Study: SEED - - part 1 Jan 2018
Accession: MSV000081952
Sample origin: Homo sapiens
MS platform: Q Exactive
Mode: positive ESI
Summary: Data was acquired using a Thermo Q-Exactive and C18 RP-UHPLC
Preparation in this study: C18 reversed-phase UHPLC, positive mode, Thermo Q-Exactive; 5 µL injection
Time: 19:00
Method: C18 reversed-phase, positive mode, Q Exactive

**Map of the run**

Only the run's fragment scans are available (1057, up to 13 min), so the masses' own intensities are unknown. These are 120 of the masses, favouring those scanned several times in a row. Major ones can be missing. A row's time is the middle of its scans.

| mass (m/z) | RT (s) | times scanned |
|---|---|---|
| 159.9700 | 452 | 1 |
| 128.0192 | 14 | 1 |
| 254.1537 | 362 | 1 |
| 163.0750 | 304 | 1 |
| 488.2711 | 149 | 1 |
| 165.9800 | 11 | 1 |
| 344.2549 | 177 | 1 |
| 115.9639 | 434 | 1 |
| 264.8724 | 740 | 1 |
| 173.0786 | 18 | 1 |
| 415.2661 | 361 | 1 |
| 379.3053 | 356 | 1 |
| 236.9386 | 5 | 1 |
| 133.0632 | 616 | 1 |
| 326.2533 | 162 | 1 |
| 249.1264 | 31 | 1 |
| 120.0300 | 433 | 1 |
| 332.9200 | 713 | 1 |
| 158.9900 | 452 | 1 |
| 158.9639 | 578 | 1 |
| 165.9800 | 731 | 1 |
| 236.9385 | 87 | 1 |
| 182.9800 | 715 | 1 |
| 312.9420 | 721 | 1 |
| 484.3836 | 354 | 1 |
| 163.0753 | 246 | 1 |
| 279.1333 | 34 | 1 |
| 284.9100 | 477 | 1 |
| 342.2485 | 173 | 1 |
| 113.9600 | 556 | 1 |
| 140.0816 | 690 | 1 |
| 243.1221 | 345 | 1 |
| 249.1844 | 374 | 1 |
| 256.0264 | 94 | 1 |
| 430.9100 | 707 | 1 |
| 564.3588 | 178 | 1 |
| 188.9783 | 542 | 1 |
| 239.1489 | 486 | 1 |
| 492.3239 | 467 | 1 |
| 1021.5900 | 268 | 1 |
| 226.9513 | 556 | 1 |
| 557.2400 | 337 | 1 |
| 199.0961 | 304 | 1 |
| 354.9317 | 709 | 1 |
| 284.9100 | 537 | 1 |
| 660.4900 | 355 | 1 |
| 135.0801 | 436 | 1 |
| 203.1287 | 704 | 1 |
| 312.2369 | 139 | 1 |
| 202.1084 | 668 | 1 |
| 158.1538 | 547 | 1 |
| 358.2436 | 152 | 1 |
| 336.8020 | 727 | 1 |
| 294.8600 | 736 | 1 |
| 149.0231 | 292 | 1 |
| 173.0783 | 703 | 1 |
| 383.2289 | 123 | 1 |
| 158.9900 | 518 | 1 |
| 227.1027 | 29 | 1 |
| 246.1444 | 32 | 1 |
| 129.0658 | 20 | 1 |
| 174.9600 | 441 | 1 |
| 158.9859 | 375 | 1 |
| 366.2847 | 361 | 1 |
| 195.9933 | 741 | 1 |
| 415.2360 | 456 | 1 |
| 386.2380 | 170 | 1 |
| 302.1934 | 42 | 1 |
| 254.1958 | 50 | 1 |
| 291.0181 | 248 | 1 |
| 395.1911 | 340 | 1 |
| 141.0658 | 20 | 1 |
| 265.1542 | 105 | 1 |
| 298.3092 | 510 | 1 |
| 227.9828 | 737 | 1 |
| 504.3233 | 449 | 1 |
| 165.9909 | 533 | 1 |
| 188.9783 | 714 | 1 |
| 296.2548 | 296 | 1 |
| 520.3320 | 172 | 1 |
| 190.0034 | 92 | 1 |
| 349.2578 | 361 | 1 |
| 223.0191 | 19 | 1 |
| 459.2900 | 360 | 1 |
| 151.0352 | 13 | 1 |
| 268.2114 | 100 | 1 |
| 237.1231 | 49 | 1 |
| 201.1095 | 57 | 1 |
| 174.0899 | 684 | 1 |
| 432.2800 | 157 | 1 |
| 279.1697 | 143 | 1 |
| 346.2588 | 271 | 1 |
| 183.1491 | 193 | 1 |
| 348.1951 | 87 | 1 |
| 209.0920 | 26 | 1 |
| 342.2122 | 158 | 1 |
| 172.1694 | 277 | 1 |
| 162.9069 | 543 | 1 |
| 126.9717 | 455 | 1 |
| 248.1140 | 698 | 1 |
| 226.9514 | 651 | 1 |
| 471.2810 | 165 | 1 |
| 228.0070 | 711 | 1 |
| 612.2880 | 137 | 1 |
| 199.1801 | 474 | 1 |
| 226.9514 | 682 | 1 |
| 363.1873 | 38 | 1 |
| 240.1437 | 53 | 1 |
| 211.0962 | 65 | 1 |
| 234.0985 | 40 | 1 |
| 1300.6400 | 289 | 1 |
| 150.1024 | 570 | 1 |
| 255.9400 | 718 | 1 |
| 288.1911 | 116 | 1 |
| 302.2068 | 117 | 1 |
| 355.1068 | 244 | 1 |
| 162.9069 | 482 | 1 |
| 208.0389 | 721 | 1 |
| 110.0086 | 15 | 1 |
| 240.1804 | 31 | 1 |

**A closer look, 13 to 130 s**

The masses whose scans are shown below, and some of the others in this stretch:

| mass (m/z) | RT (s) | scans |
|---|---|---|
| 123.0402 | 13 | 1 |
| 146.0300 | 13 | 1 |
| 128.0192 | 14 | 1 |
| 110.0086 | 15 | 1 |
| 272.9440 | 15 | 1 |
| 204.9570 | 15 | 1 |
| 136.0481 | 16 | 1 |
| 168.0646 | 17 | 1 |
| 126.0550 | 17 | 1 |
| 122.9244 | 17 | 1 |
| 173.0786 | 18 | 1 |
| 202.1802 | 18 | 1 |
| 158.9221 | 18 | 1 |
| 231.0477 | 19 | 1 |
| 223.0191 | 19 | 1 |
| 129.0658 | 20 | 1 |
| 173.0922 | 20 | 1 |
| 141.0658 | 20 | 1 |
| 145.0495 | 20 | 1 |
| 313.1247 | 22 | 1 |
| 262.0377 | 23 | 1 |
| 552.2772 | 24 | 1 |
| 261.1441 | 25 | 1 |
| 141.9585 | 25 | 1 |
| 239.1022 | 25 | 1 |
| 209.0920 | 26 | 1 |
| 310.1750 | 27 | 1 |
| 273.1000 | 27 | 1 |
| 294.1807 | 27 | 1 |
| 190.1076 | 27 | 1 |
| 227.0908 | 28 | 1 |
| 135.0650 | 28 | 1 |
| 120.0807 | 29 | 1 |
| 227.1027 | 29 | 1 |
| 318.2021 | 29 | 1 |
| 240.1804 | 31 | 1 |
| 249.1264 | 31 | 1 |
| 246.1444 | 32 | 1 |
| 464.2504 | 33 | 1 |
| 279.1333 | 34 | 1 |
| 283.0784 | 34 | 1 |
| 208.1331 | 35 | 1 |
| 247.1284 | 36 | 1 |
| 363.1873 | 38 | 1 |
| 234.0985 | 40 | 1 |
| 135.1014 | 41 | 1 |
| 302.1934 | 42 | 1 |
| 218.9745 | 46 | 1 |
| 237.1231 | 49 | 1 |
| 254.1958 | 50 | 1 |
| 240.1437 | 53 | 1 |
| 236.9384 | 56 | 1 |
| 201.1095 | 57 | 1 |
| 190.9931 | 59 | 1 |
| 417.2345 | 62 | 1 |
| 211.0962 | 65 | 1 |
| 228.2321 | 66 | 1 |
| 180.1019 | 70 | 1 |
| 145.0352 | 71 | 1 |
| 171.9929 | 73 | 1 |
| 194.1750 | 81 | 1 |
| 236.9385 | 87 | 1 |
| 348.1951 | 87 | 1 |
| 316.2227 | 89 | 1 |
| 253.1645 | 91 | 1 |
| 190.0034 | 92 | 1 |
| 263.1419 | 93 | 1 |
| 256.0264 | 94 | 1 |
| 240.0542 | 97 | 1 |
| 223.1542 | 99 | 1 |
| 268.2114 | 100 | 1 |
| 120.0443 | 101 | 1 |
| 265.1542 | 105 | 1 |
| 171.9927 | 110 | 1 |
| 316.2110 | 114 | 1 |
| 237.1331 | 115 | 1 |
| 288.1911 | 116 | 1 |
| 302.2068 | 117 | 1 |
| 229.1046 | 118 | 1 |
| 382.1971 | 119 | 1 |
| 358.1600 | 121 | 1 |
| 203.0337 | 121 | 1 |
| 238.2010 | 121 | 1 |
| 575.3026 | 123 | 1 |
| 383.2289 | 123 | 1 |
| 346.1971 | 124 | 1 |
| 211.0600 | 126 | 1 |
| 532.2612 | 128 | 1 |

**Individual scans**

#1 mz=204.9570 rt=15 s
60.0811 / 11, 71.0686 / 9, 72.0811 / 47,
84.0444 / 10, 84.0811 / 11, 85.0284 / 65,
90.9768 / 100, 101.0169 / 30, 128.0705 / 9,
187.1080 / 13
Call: No confident match or formula.

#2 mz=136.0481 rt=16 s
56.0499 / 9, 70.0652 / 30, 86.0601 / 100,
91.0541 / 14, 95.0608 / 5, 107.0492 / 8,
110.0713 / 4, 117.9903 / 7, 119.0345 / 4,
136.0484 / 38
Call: By mass alone: 56.0499 C3H6N+.

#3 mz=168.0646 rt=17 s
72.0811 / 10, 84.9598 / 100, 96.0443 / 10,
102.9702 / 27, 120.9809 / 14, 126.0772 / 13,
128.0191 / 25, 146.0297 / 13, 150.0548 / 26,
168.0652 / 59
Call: Best ion formula, uncertain: C8H10NO3+. Some main peaks are unassigned, so the spectrum may be mixed.

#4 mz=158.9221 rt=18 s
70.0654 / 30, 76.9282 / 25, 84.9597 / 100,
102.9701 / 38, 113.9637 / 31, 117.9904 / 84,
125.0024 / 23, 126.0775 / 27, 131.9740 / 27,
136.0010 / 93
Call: No confident match or formula.

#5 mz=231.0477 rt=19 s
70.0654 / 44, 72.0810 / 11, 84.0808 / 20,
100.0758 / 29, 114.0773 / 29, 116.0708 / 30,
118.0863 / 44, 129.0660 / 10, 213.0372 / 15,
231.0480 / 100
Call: Losses from the precursor: H2O to 213.0372.

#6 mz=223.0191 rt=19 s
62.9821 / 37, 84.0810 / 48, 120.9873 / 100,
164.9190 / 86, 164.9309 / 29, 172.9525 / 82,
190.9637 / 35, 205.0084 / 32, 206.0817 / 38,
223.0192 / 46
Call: Losses from the precursor: H2O to 205.0084.

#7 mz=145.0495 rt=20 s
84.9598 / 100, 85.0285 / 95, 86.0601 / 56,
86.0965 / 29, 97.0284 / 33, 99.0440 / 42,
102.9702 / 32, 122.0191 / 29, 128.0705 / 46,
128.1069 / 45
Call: Losses from the precursor: CH2O2 to 99.0440, C2H4O2 to 85.0285. By mass alone: 99.0440 C5H7O2+, 97.0284 C5H5O2+, 85.0285 C4H5O2+.

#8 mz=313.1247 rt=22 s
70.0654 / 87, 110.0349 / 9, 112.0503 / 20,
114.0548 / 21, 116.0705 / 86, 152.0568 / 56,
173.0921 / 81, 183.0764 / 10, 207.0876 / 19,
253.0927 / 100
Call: Formula candidates: C11H17N6O5+ 0.30. By mass alone: 173.0921 C7H13N2O3+, 116.0705 C5H10NO2+, 114.0548 C5H8NO2+, 112.0503 C4H6N3O+, 110.0349 C4H4N3O+, 70.0654 C4H8N+.

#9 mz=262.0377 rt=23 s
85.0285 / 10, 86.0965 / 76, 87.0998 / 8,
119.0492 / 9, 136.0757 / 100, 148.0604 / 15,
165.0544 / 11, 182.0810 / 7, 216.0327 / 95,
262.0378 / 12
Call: [M+H]+ of C9H11NO6S, probably tyrosine O-sulfate, NC(Cc1ccc(OS(=O)(=O)O)cc1)C(=O)O. (p = 0.73). Class: Carboxylic acids and derivatives.
Peak assignments:
- 85.0285: C4H5O2+
- 119.0492: C8H7O+
- 136.0757: C8H10NO+ tyrosine immonium
- 148.0604: C5H10NO4+
- 165.0544: C9H9O3+ loss of H3NO3S
- 182.0810: C9H12NO3+ loss of SO3
- 216.0327: C8H10NO4S+ loss of CH2O2
- 262.0378: C9H12NO6S+ precursor
Candidates for C9H11NO6S [M+H]+, with the chance of each:
- tyrosine O-sulfate, NC(Cc1ccc(OS(=O)(=O)O)cc1)C(=O)O (73%)
- N-sulfotyrosine, O=C(O)C(Cc1ccc(O)cc1)NS(=O)(=O)O (5%)
- not listed (22%)

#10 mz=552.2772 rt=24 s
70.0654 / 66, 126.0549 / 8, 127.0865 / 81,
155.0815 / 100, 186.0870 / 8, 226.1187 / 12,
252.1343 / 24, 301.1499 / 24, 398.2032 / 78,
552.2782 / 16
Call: C24H38N7O8+; most likely C24H37N7O8 as [M+H]+. No structure assigned. (p = 0.98). Class: Polypeptides.
Peak assignments:
- 70.0654: C4H8N+
- 126.0549: C6H8NO2+
- 127.0865: C6H11N2O+
- 155.0815: C7H11N2O2+
- 186.0870: C7H12N3O3+
- 226.1187: C10H16N3O3+
- 252.1343: C12H18N3O3+
- 301.1499: C12H21N4O5+
- 398.2032: C17H28N5O6+
- 552.2782: C24H38N7O8+ precursor
Candidates for C24H37N7O8 [M+H]+, with the chance of each:
- NCC(=O)N1CCCC1C(=O)N1CCCC1C(=O)N1CCCC1C(=O)NC(CCC(N)=O)C(=O)NCC(=O)O (in silico) (22%)
- not listed (78%)

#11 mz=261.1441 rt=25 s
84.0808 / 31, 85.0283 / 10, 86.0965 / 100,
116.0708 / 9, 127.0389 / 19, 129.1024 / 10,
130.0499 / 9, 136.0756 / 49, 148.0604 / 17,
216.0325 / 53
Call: C11H21N2O5+; most likely C11H20N2O5 as [M+H]+. No structure assigned. (p = 0.97). Class: Carboxylic acids and derivatives.
Peak assignments:
- 84.0808: C5H10N+
- 85.0283: C4H5O2+
- 86.0965: C5H12N+
- 116.0708: C5H10NO2+
- 127.0389: C6H7O3+
- 129.1024: C6H13N2O+
- 130.0499: C5H8NO3+
- 136.0756: C8H10NO+
- 148.0604: C5H10NO4+
Candidates for C11H20N2O5 [M+H]+, with the chance of each:
- Leu-Glu, CC(C)CC(N)C(=O)NC(CCC(=O)O)C(=O)O (11%)
- not listed (89%)

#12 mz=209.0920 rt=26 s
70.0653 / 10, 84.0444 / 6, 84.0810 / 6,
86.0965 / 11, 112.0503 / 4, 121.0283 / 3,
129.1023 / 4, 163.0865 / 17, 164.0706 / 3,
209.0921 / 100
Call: C10H13N2O3+; most likely C10H12N2O3 as [M+H]+. No structure assigned. (p = 0.72).
Peak assignments:
- 70.0653: C4H8N+
- 84.0444: C4H6NO+
- 84.0810: C5H10N+
- 121.0283: C7H5O2+ loss of C3H8N2O
- 163.0865: C9H11N2O+ loss of CH2O2
- 164.0706: C9H10NO2+ loss of CH3NO
- 209.0921: C10H13N2O3+ precursor

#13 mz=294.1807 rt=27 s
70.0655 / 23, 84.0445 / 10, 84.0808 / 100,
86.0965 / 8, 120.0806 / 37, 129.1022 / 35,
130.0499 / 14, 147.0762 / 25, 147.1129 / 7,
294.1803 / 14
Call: C15H24N3O3+; most likely C15H23N3O3 as [M+H]+. No structure assigned. (p = 0.99). Class: Carboxylic acids and derivatives.
Peak assignments:
- 70.0655: C4H8N+
- 84.0445: C4H6NO+
- 84.0808: C5H10N+
- 86.0965: C5H12N+
- 120.0806: C8H10N+
- 129.1022: C6H13N2O+
- 130.0499: C5H8NO3+
- 147.0762: C5H11N2O3+
- 147.1129: C6H15N2O2+
- 294.1803: C15H24N3O3+ precursor
Candidates for C15H23N3O3 [M+H]+, with the chance of each:
- Lysylphenylalanine, NCCCCC(N)C(=O)NC(Cc1ccccc1)C(=O)O (47%)
- phenylalanyllysine, NCCCCC(NC(=O)C(N)Cc1ccccc1)C(=O)O (11%)
- not listed (42%)

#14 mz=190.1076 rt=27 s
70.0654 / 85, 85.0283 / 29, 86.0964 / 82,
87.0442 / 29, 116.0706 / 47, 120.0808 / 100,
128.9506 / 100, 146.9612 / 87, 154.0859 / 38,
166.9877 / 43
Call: Best ion formula, uncertain: C8H16NO4+.

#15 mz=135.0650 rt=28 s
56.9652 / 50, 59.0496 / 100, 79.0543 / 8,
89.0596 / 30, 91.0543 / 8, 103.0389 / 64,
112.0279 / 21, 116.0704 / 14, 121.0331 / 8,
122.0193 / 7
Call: C5H11O4+; most likely C5H10O4 as [M+H]+. No structure assigned. (p = 0.98).
Peak assignments:
- 59.0496: C3H7O+ loss of C2H4O3
- 89.0596: C4H9O2+ loss of CH2O2
- 103.0389: C4H7O3+ loss of CH4O

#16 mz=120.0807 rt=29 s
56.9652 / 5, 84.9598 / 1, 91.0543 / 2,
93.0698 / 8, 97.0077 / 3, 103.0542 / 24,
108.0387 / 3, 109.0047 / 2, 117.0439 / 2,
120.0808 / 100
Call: The ion is C8H10N+. (p = 1.00).
Peak assignments:
- 91.0543: C7H7+ loss of CH3N
- 93.0698: C7H9+ loss of HCN
- 103.0542: C8H7+ loss of NH3
- 120.0808: C8H10N+ precursor

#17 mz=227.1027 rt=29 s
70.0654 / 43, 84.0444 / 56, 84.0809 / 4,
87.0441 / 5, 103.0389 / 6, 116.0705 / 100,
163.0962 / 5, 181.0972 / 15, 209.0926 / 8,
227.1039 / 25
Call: [M+H]+, C10H14N2O4, O=C1CCC(C(=O)N2CCCC2C(=O)O)N1, PyroGlu-Pro [level 2]. Belongs to Carboxylic acids and derivatives.
Peak assignments:
- 70.0654: C4H8N+ pyrrolinium (proline/pyrrolidine immonium)
- 84.0444: C4H6NO+
- 84.0809: C5H10N+
- 116.0705: C5H10NO2+
- 181.0972: C9H13N2O2+ loss of CH2O2
- 209.0926: C10H13N2O3+ loss of H2O
- 227.1039: C10H15N2O4+ precursor

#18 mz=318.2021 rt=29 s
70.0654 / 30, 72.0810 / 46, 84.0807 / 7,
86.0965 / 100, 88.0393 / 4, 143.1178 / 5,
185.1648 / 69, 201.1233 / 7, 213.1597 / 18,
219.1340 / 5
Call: C14H28N3O5+; most likely C14H27N3O5 as [M+H]+. No structure assigned. (p = 0.99).
Peak assignments:
- 70.0654: C4H8N+
- 72.0810: C4H10N+
- 84.0807: C5H10N+
- 86.0965: C5H12N+
- 88.0393: C3H6NO2+
- 143.1178: C7H15N2O+
- 185.1648: C10H21N2O+
- 201.1233: C9H17N2O3+
- 213.1597: C11H21N2O2+
- 219.1340: C9H19N2O4+ loss of C5H9NO
Candidates for C14H27N3O5 [M+H]+, with the chance of each:
- Val-Ile-Ser, CCC(C)C(NC(=O)C(N)C(C)C)C(=O)NC(CO)C(=O)O (13%)
- Val-Leu-Ser, CC(C)CC(NC(=O)C(N)C(C)C)C(=O)NC(CO)C(=O)O (6%)
- Ile-Val-Ser, CCC(C)C(N)C(=O)NC(C(=O)NC(CO)C(=O)O)C(C)C (6%)
- Leu-Val-Ser, CC(C)CC(N)C(=O)NC(C(=O)NC(CO)C(=O)O)C(C)C (3%)
- not listed (72%)

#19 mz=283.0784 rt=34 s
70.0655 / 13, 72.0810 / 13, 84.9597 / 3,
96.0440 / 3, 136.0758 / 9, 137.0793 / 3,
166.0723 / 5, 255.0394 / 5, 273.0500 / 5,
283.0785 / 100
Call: Formula candidates: C9H11N6O5+ 0.70. Top candidate: [M+H]+ of C9H10N6O5. Assuming C9H11N6O5+: fragment formulas: 166.0723 C6H8N5O+, 96.0440 C5H6NO+, 70.0655 C4H8N+.

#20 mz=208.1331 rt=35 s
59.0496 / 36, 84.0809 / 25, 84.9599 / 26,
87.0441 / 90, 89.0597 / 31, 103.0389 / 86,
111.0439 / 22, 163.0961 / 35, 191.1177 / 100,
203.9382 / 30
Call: Best ion formula, uncertain: C12H18NO2+. Some main peaks are unassigned, so the spectrum may be mixed.

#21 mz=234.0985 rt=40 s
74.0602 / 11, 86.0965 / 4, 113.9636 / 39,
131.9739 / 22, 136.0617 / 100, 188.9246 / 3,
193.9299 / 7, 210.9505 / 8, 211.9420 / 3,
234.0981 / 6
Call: Best ion formula, uncertain: C10H12N5O2+. (p = 0.61).
Peak assignments:
- 74.0602: C3H8NO+
- 136.0617: C5H6N5+ loss of C5H6O2
- 234.0981: C10H12N5O2+ precursor

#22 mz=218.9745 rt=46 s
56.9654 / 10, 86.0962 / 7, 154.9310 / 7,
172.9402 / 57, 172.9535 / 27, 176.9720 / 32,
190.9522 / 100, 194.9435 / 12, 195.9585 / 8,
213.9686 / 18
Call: Likely inorganic or metal-containing ion. (p = 0.80)

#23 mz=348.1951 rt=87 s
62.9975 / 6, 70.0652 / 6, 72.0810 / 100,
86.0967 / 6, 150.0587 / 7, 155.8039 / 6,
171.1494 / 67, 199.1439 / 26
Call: Tentatively Val-Val-Met, CSCCC(NC(=O)C(NC(=O)C(N)C(C)C)C(C)C)C(=O)O or a related isomer (C15H29N3O4S, [M+H]+). (p = 0.54).
Peak assignments:
- 70.0652: C4H8N+
- 72.0810: C4H10N+
- 86.0967: C5H12N+
- 150.0587: C5H12NO2S+
- 171.1494: C9H19N2O+
- 199.1439: C10H19N2O2+

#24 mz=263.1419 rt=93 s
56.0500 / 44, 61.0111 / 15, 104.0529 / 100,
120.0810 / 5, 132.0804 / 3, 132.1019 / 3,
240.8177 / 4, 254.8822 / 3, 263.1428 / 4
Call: C11H23N2O3S+; most likely C11H22N2O3S as [M+H]+. No structure assigned. (p = 0.98). Class: Carboxylic acids and derivatives.
Peak assignments:
- 56.0500: C3H6N+
- 61.0111: C2H5S+
- 104.0529: C4H10NS+
- 120.0810: C8H10N+
- 263.1428: C11H23N2O3S+ precursor

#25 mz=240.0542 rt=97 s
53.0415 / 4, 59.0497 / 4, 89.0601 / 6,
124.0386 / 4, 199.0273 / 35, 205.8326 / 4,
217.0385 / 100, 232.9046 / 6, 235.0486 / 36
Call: Likely metal adduct ion. (p = 0.58)

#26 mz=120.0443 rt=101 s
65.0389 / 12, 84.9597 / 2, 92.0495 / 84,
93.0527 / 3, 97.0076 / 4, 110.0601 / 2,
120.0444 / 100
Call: C7H7NO2, seen as [M+H-H2O]+; assigned to 2-Aminobenzoic acid, Nc1ccccc1C(=O)O. (p = 0.93).
Peak assignments:
- 65.0389: C5H5+ loss of C2HNO
- 92.0495: C6H6N+ loss of CO
- 120.0444: C7H6NO+ precursor
Candidates for C7H7NO2 [M+H-H2O]+, with the chance of each:
- 2-Aminobenzoic acid, Nc1ccccc1C(=O)O (93%)
- not listed (7%)

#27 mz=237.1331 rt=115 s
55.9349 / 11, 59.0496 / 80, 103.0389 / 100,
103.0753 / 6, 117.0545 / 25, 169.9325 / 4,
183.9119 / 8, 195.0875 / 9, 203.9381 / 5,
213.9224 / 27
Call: C10H21O6+; most likely C10H20O6 as [M+H]+. No structure assigned. A better scan would help confirm this. (p = 0.90).
Peak assignments:
- 59.0496: C3H7O+
- 103.0389: C4H7O3+
- 103.0753: C5H11O2+
- 117.0545: C5H9O3+

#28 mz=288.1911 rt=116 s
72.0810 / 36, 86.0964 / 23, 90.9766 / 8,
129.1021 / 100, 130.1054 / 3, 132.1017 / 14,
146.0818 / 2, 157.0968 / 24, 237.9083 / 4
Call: C13H26N3O4+; most likely C13H25N3O4 as [M+H]+. No structure assigned. (p = 1.00). Class: Carboxylic acids and derivatives.
Peak assignments:
- 72.0810: C4H10N+
- 86.0964: C5H12N+
- 129.1021: C6H13N2O+
- 132.1017: C6H14NO2+
- 157.0968: C7H13N2O2+
Candidates for C13H25N3O4 [M+H]+, with the chance of each:
- Gly-Val-Leu, CC(C)CC(NC(=O)C(NC(=O)CN)C(C)C)C(=O)O (32%)
- Gly-Val-Ile, CCC(C)C(NC(=O)C(NC(=O)CN)C(C)C)C(=O)O (7%)
- not listed (61%)

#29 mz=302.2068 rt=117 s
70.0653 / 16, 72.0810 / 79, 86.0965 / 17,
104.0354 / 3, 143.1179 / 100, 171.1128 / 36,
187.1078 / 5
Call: C14H28N3O4+; most likely C14H27N3O4 as [M+H]+. No structure assigned. (p = 0.98).
Peak assignments:
- 70.0653: C4H8N+
- 72.0810: C4H10N+
- 86.0965: C5H12N+
- 143.1179: C7H15N2O+
- 171.1128: C8H15N2O2+
- 187.1078: C8H15N2O3+
Candidates for C14H27N3O4 [M+H]+, with the chance of each:
- Ala-Val-Ile, CCC(C)C(NC(=O)C(NC(=O)C(C)N)C(C)C)C(=O)O (18%)
- Ala-Val-Leu, CC(C)CC(NC(=O)C(NC(=O)C(C)N)C(C)C)C(=O)O (12%)
- not listed (70%)

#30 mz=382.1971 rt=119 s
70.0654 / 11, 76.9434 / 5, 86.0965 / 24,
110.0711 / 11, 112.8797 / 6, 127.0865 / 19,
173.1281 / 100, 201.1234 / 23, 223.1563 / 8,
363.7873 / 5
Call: C18H28N3O6+; most likely C18H27N3O6 as [M+H]+. No structure assigned. (p = 0.94).
Peak assignments:
- 70.0654: C4H8N+
- 86.0965: C5H12N+
- 110.0711: C5H8N3+
- 127.0865: C6H11N2O+
- 173.1281: C8H17N2O2+
- 201.1234: C9H17N2O3+
Candidates for C18H27N3O6 [M+H]+, with the chance of each:
- Ser-Ile-Tyr, CCC(C)C(NC(=O)C(N)CO)C(=O)NC(Cc1ccc(O)cc1)C(=O)O (7%)
- Ser-Leu-Tyr, CC(C)CC(NC(=O)C(N)CO)C(=O)NC(Cc1ccc(O)cc1)C(=O)O (6%)
- not listed (87%)

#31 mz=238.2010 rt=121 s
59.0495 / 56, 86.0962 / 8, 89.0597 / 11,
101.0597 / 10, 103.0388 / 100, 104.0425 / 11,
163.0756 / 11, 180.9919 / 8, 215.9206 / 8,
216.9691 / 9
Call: C11H28NO4+; most likely C11H24O4 as [M+NH4]+. No structure assigned. (p = 0.90). Class: Organooxygen compounds.
Peak assignments:
- 59.0495: C3H7O+
- 89.0597: C4H9O2+
- 101.0597: C5H9O2+
- 103.0388: C4H7O3+

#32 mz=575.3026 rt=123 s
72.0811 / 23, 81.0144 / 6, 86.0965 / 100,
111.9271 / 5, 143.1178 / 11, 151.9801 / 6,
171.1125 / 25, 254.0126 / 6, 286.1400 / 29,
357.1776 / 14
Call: By mass alone: 143.1178 C7H15N2O+, 86.0965 C5H12N+, 72.0811 C4H10N+.

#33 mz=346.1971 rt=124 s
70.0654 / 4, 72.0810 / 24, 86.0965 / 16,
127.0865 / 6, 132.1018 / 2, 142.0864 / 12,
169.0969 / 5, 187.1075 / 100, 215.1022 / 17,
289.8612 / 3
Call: Tentatively Asp-Val-Leu, CC(C)CC(NC(=O)C(NC(=O)C(N)CC(=O)O)C(C)C)C(=O)O or a related isomer (C15H27N3O6, [M+H]+). (p = 0.51). Class: Polypeptides.
Peak assignments:
- 72.0810: C4H10N+
- 86.0965: C5H12N+
- 127.0865: C6H11N2O+
- 142.0864: C7H12NO2+
- 169.0969: C8H13N2O2+
- 187.1075: C8H15N2O3+
- 215.1022: C9H15N2O4+
Candidates for C15H27N3O6 [M+H]+, with the chance of each:
- Asp-Val-Leu, CC(C)CC(NC(=O)C(NC(=O)C(N)CC(=O)O)C(C)C)C(=O)O (29%)
- Asp-Val-Ile, CCC(C)C(NC(=O)C(NC(=O)C(N)CC(=O)O)C(C)C)C(=O)O (12%)
- not listed (59%)

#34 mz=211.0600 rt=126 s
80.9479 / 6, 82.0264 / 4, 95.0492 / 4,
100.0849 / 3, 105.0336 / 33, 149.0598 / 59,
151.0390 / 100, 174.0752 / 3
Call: Best ion formula, uncertain: C10H11O5+. (p = 0.87).
Peak assignments:
- 105.0336: C7H5O+
- 149.0598: C9H9O2+ loss of CH2O3
- 151.0390: C8H7O3+ loss of C2H4O2

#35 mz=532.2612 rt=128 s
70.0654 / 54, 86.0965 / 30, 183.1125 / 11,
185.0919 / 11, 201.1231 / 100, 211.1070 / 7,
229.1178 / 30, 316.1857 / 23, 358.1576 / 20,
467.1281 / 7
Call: Best ion formula, uncertain: C22H38N5O10+. (p = 0.63).
Peak assignments:
- 70.0654: C4H8N+
- 86.0965: C5H12N+
- 183.1125: C9H15N2O2+
- 185.0919: C8H13N2O3+
- 201.1231: C9H17N2O3+
- 211.1070: C10H15N2O3+
- 229.1178: C10H17N2O4+
- 316.1857: C14H26N3O5+
- 358.1576: C10H24N5O9+

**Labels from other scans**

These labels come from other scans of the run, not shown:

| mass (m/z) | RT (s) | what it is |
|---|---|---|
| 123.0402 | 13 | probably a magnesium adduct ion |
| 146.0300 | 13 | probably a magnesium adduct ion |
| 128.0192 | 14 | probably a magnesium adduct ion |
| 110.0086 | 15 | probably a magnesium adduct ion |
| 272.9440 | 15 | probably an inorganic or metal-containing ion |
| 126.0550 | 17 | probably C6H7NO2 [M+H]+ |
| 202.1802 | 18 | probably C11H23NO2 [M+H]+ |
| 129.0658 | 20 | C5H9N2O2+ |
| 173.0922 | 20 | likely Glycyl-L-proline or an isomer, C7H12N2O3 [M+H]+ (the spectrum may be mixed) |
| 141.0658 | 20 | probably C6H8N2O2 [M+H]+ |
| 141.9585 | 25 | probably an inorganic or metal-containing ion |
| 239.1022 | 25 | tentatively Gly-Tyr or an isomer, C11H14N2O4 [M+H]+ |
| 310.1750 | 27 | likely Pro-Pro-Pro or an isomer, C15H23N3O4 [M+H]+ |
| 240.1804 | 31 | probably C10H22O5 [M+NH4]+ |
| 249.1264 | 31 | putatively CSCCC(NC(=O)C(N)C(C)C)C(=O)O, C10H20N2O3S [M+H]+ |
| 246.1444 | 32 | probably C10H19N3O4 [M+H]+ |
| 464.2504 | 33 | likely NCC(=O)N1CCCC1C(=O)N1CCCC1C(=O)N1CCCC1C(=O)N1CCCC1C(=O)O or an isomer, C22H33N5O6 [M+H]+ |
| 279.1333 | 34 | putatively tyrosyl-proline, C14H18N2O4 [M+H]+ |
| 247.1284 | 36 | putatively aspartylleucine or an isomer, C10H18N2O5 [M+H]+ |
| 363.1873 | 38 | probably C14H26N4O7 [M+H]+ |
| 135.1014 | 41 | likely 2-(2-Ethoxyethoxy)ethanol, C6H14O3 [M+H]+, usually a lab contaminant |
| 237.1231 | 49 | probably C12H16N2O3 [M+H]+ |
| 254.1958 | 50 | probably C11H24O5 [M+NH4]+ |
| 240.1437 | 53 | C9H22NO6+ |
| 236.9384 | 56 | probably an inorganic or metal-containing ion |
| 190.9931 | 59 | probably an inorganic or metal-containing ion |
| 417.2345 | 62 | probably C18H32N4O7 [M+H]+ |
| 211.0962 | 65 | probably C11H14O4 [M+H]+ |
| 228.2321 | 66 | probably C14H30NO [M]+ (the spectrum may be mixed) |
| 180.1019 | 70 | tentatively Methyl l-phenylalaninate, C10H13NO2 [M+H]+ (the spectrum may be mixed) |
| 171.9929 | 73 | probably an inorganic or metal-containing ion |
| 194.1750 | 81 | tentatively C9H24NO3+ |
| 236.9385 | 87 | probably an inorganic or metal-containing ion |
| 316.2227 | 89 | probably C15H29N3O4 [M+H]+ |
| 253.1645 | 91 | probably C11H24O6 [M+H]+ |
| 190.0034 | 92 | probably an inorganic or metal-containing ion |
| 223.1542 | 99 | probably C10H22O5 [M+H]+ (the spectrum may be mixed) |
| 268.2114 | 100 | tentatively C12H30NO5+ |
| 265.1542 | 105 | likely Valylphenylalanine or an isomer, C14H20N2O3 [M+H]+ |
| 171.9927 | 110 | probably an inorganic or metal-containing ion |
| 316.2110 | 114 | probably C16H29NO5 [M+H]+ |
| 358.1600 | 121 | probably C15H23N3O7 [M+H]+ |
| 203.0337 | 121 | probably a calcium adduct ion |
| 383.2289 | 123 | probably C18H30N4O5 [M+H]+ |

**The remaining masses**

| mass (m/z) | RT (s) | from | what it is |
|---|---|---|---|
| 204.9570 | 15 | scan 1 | unknown |
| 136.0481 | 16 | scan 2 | unknown |
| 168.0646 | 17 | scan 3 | tentatively C8H10NO3+ (the spectrum may be mixed) |
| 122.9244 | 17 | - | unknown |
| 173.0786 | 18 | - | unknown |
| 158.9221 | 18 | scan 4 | unknown |
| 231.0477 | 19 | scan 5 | unknown |
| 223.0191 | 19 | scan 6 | unknown |
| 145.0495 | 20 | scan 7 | unknown |
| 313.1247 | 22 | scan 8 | unknown |
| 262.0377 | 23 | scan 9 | likely tyrosine O-sulfate, C9H11NO6S [M+H]+ |
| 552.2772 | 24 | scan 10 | probably C24H37N7O8 [M+H]+ |
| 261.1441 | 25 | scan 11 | probably C11H20N2O5 [M+H]+ |
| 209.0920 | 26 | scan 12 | probably C10H12N2O3 [M+H]+ |
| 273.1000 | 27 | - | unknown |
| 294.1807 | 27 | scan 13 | probably C15H23N3O3 [M+H]+ |
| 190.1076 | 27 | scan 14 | tentatively C8H16NO4+ |
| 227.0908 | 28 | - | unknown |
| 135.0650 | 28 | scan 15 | probably C5H10O4 [M+H]+ |
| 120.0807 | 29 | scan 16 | C8H10N+ |
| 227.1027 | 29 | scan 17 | putatively PyroGlu-Pro, C10H14N2O4 [M+H]+ |
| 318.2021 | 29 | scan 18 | probably C14H27N3O5 [M+H]+ |
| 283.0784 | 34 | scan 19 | unknown |
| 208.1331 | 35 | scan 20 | tentatively C12H18NO2+ (the spectrum may be mixed) |
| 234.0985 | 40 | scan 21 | tentatively C10H12N5O2+ |
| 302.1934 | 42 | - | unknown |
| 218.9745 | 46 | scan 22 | probably an inorganic or metal-containing ion |
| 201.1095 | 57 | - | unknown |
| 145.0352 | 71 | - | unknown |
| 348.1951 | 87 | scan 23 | tentatively Val-Val-Met or an isomer, C15H29N3O4S [M+H]+ |
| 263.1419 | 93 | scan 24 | probably C11H22N2O3S [M+H]+ |
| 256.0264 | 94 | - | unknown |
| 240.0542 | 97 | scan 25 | probably a metal adduct ion |
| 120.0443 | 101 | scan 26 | 2-Aminobenzoic acid, C7H7NO2 [M+H-H2O]+ |
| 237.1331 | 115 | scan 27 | probably C10H20O6 [M+H]+ |
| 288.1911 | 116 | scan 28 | probably C13H25N3O4 [M+H]+ |
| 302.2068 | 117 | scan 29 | probably C14H27N3O4 [M+H]+ |
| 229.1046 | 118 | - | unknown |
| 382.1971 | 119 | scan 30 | probably C18H27N3O6 [M+H]+ |
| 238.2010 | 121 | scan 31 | probably C11H24O4 [M+NH4]+ |
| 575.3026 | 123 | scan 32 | unknown |
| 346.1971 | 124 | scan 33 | tentatively Asp-Val-Leu or an isomer, C15H27N3O6 [M+H]+ |
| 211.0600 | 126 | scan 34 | tentatively C10H11O5+ |
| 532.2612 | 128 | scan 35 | tentatively C22H38N5O10+ |